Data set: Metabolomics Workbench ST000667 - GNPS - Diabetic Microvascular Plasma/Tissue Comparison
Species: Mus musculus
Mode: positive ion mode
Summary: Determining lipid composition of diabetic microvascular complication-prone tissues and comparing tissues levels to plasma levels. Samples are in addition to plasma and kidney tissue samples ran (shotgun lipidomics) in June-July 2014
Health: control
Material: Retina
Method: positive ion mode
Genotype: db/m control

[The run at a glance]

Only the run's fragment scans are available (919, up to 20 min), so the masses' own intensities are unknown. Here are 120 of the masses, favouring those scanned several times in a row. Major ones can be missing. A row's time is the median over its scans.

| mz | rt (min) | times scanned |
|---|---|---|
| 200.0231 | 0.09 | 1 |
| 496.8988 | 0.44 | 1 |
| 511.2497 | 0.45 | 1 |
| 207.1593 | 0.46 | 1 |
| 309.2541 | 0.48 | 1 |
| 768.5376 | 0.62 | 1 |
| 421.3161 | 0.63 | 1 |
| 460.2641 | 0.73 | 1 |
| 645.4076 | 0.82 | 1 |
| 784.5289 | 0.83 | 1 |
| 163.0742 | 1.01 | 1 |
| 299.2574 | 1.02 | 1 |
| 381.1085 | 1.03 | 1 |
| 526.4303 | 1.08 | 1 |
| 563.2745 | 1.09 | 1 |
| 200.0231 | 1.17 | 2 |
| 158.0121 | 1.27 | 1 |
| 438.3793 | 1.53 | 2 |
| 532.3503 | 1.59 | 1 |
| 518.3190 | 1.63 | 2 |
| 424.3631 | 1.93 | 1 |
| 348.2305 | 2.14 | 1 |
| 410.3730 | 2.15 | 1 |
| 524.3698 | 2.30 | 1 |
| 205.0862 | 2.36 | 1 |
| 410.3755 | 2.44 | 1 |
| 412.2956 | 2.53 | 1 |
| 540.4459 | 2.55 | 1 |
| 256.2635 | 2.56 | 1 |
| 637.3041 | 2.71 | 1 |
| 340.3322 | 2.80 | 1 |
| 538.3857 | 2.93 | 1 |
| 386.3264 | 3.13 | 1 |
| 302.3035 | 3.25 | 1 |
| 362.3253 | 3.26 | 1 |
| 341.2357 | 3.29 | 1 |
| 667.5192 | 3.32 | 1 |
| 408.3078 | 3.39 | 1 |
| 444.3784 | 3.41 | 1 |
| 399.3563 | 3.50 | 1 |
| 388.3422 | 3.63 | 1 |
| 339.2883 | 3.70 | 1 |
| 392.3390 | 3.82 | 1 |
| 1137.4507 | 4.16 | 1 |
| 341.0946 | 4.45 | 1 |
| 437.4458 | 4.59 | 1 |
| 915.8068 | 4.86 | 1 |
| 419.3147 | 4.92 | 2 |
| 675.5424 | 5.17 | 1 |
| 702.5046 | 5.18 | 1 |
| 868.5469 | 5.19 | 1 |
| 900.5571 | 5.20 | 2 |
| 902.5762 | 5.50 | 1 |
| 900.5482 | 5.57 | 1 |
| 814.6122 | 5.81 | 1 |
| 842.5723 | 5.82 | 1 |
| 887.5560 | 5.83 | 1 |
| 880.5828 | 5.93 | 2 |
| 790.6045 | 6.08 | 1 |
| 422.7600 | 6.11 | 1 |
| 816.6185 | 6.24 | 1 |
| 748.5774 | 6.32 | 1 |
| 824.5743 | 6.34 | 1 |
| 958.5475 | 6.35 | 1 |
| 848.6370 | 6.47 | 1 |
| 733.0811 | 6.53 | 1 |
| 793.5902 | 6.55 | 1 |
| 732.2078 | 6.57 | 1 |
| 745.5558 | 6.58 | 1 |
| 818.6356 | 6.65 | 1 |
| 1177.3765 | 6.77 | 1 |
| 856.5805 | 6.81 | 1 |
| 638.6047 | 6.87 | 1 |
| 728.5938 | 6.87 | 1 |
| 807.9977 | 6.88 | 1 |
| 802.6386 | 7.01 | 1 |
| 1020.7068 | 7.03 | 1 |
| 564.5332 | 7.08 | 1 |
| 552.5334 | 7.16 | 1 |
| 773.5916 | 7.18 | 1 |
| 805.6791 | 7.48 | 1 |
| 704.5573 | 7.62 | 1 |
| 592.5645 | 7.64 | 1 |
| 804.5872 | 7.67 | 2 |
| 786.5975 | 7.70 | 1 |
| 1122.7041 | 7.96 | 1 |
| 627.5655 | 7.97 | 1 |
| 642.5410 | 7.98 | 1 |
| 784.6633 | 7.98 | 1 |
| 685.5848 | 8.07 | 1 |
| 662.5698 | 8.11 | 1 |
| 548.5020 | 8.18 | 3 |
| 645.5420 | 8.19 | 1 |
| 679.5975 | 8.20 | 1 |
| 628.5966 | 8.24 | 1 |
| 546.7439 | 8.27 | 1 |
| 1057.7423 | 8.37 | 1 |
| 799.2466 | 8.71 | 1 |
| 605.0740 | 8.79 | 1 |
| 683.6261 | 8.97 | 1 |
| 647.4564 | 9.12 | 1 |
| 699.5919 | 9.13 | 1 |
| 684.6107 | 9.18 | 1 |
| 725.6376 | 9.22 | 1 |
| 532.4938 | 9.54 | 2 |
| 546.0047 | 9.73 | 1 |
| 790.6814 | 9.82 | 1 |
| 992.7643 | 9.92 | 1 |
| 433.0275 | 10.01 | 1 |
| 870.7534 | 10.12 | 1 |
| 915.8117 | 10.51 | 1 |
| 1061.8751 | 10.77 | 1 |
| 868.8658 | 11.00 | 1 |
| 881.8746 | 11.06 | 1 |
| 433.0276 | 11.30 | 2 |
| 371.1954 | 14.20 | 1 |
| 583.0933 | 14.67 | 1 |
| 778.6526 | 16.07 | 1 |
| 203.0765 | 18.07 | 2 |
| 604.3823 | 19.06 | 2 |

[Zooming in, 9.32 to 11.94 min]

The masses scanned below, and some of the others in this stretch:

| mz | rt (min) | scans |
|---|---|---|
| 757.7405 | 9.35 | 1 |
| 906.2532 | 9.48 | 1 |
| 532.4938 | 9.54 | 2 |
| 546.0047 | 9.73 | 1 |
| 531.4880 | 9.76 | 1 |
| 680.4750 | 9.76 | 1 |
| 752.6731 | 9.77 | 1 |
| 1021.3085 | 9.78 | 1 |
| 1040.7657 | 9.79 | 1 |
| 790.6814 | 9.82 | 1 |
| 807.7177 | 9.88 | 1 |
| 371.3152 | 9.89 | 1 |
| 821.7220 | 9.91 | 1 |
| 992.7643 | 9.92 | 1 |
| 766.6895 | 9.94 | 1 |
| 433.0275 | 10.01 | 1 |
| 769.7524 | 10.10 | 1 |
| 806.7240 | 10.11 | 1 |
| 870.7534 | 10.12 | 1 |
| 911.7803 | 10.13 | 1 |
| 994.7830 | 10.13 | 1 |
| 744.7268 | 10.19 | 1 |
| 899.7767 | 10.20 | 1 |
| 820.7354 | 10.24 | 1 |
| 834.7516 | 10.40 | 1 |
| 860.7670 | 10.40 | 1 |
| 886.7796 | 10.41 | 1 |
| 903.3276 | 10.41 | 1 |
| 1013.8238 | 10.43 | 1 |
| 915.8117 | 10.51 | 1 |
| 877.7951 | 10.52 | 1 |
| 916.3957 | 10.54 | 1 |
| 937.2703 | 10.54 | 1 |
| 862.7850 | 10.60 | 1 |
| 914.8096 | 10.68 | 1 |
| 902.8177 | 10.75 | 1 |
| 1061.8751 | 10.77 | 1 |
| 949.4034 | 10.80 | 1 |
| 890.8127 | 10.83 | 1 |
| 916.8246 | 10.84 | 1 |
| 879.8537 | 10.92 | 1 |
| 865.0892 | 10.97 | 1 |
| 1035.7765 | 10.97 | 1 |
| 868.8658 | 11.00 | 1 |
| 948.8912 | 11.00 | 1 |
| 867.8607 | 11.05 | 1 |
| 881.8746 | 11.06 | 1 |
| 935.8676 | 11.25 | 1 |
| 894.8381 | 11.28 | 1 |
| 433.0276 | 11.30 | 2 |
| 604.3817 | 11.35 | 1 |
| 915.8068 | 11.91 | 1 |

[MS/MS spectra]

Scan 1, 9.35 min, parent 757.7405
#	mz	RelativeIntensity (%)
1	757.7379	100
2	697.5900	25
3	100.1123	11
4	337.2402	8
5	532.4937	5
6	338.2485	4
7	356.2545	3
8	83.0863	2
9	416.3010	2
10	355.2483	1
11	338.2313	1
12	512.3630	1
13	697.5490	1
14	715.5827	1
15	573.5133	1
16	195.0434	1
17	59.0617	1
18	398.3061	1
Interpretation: Low-mass fragments fit 100.1123 C6H14N+, 83.0863 C6H11+.

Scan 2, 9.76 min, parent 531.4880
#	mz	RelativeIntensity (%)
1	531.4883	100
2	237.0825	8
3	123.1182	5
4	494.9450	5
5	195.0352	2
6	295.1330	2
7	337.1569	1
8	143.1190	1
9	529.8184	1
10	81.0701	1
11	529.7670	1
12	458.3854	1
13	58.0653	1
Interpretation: Low-mass fragments fit 143.1190 C7H15N2O+, 81.0701 C6H9+, 58.0653 C3H8N+.

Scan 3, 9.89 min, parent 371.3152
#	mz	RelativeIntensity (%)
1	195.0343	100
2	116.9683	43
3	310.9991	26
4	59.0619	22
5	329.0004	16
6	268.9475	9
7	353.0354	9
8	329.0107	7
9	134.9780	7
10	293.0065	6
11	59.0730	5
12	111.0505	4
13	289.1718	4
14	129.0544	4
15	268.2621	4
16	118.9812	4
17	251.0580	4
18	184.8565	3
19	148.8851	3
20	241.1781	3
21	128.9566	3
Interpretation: Ion formula probably C22H43O4+. This spectrum alone may not be enough to confirm it. Much of the strong signal is not assigned to this ion.

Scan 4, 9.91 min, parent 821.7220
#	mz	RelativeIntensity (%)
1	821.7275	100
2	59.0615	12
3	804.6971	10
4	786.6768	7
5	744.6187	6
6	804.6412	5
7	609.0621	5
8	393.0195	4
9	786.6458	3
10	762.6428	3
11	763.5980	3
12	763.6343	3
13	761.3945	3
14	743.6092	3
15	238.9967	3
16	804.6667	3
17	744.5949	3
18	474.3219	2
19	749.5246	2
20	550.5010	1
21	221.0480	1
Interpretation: Losses from the precursor: NH3 to 804.6971. Low-mass fragments fit 59.0615 C2H7N2+.

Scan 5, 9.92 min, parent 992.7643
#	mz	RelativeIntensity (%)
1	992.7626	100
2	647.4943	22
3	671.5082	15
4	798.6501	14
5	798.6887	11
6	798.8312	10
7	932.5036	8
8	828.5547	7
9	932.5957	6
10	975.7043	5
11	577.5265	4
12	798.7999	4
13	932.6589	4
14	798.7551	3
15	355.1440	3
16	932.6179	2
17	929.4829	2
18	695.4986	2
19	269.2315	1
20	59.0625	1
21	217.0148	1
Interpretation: The ion is C65H102NO6+. Estimated probability 1.00. Class: Glycerolipids.
Fragment ions:
992.7626: precursor
798.6887: C58H88N+
798.6501: C57H84NO+
695.4986: C47H67O4+
647.4943: C42H65NO4+•

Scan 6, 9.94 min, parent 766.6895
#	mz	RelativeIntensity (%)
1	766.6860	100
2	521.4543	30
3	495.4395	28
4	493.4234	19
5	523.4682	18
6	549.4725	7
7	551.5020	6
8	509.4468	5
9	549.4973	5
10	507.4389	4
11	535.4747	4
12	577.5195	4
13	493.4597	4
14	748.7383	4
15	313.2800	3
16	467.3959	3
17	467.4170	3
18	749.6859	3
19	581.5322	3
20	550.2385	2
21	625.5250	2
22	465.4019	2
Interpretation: The ion is C47H92NO6+. Estimated probability 0.97. Class: Glycerolipids.
Fragment ions:
766.6860: precursor
577.5195: C37H69O4+
551.5020: C35H67O4+
549.4725: C34H63NO4+•
535.4747: C34H63O4+
521.4543: C33H61O4+
507.4389: C32H59O4+
495.4395: C31H59O4+
493.4597: C32H61O3+
493.4234: C31H57O4+

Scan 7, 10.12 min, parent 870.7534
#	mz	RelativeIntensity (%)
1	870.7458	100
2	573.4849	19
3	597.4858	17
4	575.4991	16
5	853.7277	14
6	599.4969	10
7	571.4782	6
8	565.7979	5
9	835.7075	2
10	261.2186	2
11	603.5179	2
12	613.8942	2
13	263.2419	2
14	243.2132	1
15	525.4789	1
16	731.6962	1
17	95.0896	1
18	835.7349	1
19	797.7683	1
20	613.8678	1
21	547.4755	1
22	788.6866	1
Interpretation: Precursor ion composition C55H100NO6+; no structure assigned.
Fragment ions:
870.7458: precursor
853.7277: C55H97O6+
788.6866: C53H90NO3+
597.4858: C39H65O4+
573.4849: C37H65O4+
547.4755: C35H63O4+

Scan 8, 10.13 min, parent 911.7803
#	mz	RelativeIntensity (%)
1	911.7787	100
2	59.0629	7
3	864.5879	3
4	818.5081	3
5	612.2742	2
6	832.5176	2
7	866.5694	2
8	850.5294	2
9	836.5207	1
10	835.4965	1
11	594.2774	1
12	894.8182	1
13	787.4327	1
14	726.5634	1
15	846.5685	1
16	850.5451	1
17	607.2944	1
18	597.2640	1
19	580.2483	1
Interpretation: Ion formula probably C57H103N2O6+. This ion alone may not settle the call.

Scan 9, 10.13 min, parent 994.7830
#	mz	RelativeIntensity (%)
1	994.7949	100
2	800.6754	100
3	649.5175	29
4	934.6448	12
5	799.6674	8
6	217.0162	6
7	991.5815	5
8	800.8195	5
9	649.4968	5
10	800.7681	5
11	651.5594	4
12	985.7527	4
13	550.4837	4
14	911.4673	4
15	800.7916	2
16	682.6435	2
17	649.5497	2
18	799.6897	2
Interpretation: The ion is C65H104NO6+. Estimated probability 0.97. Class: Glycerolipids. This scan alone may not settle the call.
Fragment ions:
994.7949: precursor
800.7681: C56H98NO+
649.5175: C43H69O4+
649.4968: C46H65O2+
550.4837: C34H64NO4+

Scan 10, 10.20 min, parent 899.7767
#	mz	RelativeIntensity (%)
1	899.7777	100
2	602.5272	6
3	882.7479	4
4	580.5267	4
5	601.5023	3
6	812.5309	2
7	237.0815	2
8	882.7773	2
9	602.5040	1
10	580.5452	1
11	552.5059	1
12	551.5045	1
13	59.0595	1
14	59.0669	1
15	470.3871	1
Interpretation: Ion formula probably C56H103N2O6+. This ion alone may not settle the call. Estimated probability 0.77.
Fragment ions:
899.7777: precursor
882.7773: C56H102N2O5+•
602.5272: C39H70O4+•
601.5023: C38H67NO4+•
580.5452: C40H70NO+
580.5267: C36H70NO4+
551.5045: C35H67O4+
59.0595: C2H7N2+

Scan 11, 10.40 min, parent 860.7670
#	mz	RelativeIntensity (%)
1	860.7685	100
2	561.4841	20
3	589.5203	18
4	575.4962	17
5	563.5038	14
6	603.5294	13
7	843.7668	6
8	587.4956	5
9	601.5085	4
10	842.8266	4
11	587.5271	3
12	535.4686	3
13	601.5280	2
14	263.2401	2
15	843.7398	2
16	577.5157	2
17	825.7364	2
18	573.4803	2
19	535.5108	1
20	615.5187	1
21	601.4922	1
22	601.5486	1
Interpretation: The ion is C54H102NO6+. Estimated probability 1.00. Class: Glycerolipids.
Fragment ions:
860.7685: precursor
843.7668: C54H101NO5+•
843.7398: C54H99O6+
825.7364: C54H97O5+
601.5085: C38H67NO4+•
589.5203: C38H69O4+
577.5157: C37H69O4+
563.5038: C36H67O4+
561.4841: C36H65O4+
535.5108: C35H67O3+
535.4686: C34H63O4+

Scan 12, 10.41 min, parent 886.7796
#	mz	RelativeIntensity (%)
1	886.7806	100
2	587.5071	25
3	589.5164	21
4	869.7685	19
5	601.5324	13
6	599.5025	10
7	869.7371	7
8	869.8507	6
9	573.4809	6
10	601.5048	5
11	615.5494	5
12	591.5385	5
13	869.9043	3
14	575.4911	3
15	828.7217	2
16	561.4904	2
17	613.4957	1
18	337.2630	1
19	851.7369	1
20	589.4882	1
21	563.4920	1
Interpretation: The ion is C56H104NO6+. Estimated probability 1.00. Class: Glycerolipids.
Fragment ions:
886.7806: precursor
601.5048: C38H67NO4+•
599.5025: C39H67O4+
591.5385: C38H71O4+
589.5164: C38H69O4+
587.5071: C38H67O4+
575.4911: C36H65NO4+•
561.4904: C36H65O4+

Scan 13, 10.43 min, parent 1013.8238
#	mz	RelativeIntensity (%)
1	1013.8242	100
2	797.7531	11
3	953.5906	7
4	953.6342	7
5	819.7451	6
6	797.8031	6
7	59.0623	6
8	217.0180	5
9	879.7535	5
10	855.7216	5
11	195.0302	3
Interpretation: Ion formula probably C65H109N2O6+. This ion alone may not settle the call.

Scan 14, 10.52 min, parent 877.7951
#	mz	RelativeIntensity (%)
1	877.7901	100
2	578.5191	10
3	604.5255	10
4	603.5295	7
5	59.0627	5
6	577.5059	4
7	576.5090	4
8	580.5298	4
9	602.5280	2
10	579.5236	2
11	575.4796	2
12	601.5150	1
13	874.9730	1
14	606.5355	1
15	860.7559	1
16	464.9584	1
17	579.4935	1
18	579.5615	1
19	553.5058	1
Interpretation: The ion is C54H105N2O6+. This ion alone may not settle the call.

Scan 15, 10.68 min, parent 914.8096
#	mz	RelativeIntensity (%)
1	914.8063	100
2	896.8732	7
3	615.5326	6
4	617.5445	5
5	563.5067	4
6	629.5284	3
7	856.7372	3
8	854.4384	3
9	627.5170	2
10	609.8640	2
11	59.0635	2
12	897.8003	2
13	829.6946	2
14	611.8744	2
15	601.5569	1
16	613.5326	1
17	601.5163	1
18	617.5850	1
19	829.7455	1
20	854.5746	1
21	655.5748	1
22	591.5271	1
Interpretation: Precursor ion composition C58H108NO6+; no structure assigned.
Fragment ions:
914.8063: precursor
856.7372: C54H98NO6+
829.7455: C57H97O3+
617.5850: C41H77O3+
615.5326: C40H71O4+
601.5569: C40H73O3+
601.5163: C39H69O4+
563.5067: C36H67O4+

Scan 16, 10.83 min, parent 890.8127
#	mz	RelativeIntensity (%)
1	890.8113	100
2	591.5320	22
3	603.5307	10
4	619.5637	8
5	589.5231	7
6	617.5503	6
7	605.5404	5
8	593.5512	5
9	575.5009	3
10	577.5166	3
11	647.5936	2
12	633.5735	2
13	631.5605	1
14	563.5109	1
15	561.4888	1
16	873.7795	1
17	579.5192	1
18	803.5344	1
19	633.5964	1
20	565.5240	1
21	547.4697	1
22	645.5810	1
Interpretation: The ion is C56H108NO6+. Estimated probability 0.99. Class: Glycerolipids.
Fragment ions:
890.8113: precursor
647.5936: C42H79O4+
619.5637: C40H75O4+
617.5503: C40H73O4+
605.5404: C38H71NO4+•
603.5307: C39H71O4+
593.5512: C38H73O4+
591.5320: C38H71O4+
589.5231: C38H69O4+
577.5166: C37H69O4+
575.5009: C37H67O4+
561.4888: C36H65O4+

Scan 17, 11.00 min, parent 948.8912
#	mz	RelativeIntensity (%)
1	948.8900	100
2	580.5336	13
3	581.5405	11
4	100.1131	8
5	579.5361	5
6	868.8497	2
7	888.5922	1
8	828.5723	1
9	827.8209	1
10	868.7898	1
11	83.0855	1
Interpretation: Ion formula probably C60H118NO6+. Estimated probability 0.81.
Fragment ions:
948.8900: precursor
868.8497: C58H110NO3+
827.8209: C56H107O3+
580.5336: C36H70NO4+
579.5361: C37H71O4+
83.0855: C6H11+

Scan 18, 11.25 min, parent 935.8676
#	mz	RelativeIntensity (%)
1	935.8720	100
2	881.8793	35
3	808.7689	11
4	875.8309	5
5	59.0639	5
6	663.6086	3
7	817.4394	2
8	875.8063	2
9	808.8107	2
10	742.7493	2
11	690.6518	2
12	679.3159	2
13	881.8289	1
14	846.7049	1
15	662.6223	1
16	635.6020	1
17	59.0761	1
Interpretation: Ion formula probably C58H115N2O6+. This ion alone may not settle the call. Estimated probability 0.70.
Fragment ions:
935.8720: precursor
875.8063: C56H107O6+
808.8107: C52H106NO4+
808.7689: C55H100O3+•

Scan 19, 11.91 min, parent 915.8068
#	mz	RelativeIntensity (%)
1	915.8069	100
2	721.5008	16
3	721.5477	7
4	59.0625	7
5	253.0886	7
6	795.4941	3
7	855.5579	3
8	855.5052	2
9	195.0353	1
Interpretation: Ion formula probably C57H112KO5+. This ion alone may not settle the call.

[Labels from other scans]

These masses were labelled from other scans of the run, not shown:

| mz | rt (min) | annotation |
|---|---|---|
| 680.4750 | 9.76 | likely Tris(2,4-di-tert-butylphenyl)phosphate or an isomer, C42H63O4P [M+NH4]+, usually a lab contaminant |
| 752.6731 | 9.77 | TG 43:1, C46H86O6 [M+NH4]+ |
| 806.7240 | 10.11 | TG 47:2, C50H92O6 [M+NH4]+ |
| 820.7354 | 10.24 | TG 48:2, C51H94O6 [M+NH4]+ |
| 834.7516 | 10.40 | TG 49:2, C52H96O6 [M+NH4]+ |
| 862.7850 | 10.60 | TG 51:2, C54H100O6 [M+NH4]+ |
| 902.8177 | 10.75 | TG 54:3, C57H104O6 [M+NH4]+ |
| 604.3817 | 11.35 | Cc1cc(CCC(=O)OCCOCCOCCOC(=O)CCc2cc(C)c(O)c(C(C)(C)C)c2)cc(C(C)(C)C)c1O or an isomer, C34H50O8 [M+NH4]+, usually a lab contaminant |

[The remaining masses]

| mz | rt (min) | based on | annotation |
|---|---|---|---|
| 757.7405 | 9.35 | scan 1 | unlabelled |
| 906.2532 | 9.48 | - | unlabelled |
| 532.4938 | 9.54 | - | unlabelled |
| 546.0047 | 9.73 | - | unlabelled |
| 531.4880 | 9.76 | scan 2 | unlabelled |
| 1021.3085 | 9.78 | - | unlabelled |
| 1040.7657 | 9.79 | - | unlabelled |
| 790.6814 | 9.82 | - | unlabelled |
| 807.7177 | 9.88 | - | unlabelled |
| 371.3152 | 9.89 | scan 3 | tentatively C22H43O4+ (the spectrum may be mixed) |
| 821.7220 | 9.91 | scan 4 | unlabelled |
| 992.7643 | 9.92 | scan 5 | C65H102NO6+ |
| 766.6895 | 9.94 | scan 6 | C47H92NO6+ |
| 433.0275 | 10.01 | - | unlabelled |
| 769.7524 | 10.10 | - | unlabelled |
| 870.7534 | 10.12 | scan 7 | C55H100NO6+ |
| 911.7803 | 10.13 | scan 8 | tentatively C57H103N2O6+ |
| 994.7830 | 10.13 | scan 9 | probably C65H104NO6+ |
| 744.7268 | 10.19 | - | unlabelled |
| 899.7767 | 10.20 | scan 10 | tentatively C56H103N2O6+ |
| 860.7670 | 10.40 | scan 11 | C54H102NO6+ |
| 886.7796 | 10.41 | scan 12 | C56H104NO6+ |
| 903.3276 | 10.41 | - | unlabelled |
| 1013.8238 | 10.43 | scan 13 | tentatively C65H109N2O6+ |
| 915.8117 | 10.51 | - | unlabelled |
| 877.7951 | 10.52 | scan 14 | probably C54H105N2O6+ |
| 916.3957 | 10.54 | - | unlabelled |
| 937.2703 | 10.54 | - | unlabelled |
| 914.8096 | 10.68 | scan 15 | C58H108NO6+ |
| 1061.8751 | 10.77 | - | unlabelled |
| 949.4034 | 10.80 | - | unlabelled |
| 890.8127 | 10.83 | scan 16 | C56H108NO6+ |
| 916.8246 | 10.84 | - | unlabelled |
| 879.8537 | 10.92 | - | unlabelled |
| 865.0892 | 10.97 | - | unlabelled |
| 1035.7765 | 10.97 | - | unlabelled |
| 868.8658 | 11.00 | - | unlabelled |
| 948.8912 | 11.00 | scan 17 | tentatively C60H118NO6+ |
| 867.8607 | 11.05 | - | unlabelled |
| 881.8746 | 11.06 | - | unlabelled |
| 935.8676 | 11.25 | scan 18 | tentatively C58H115N2O6+ |
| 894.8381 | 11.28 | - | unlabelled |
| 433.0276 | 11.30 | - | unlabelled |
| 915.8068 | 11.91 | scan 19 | tentatively C57H112KO5+ |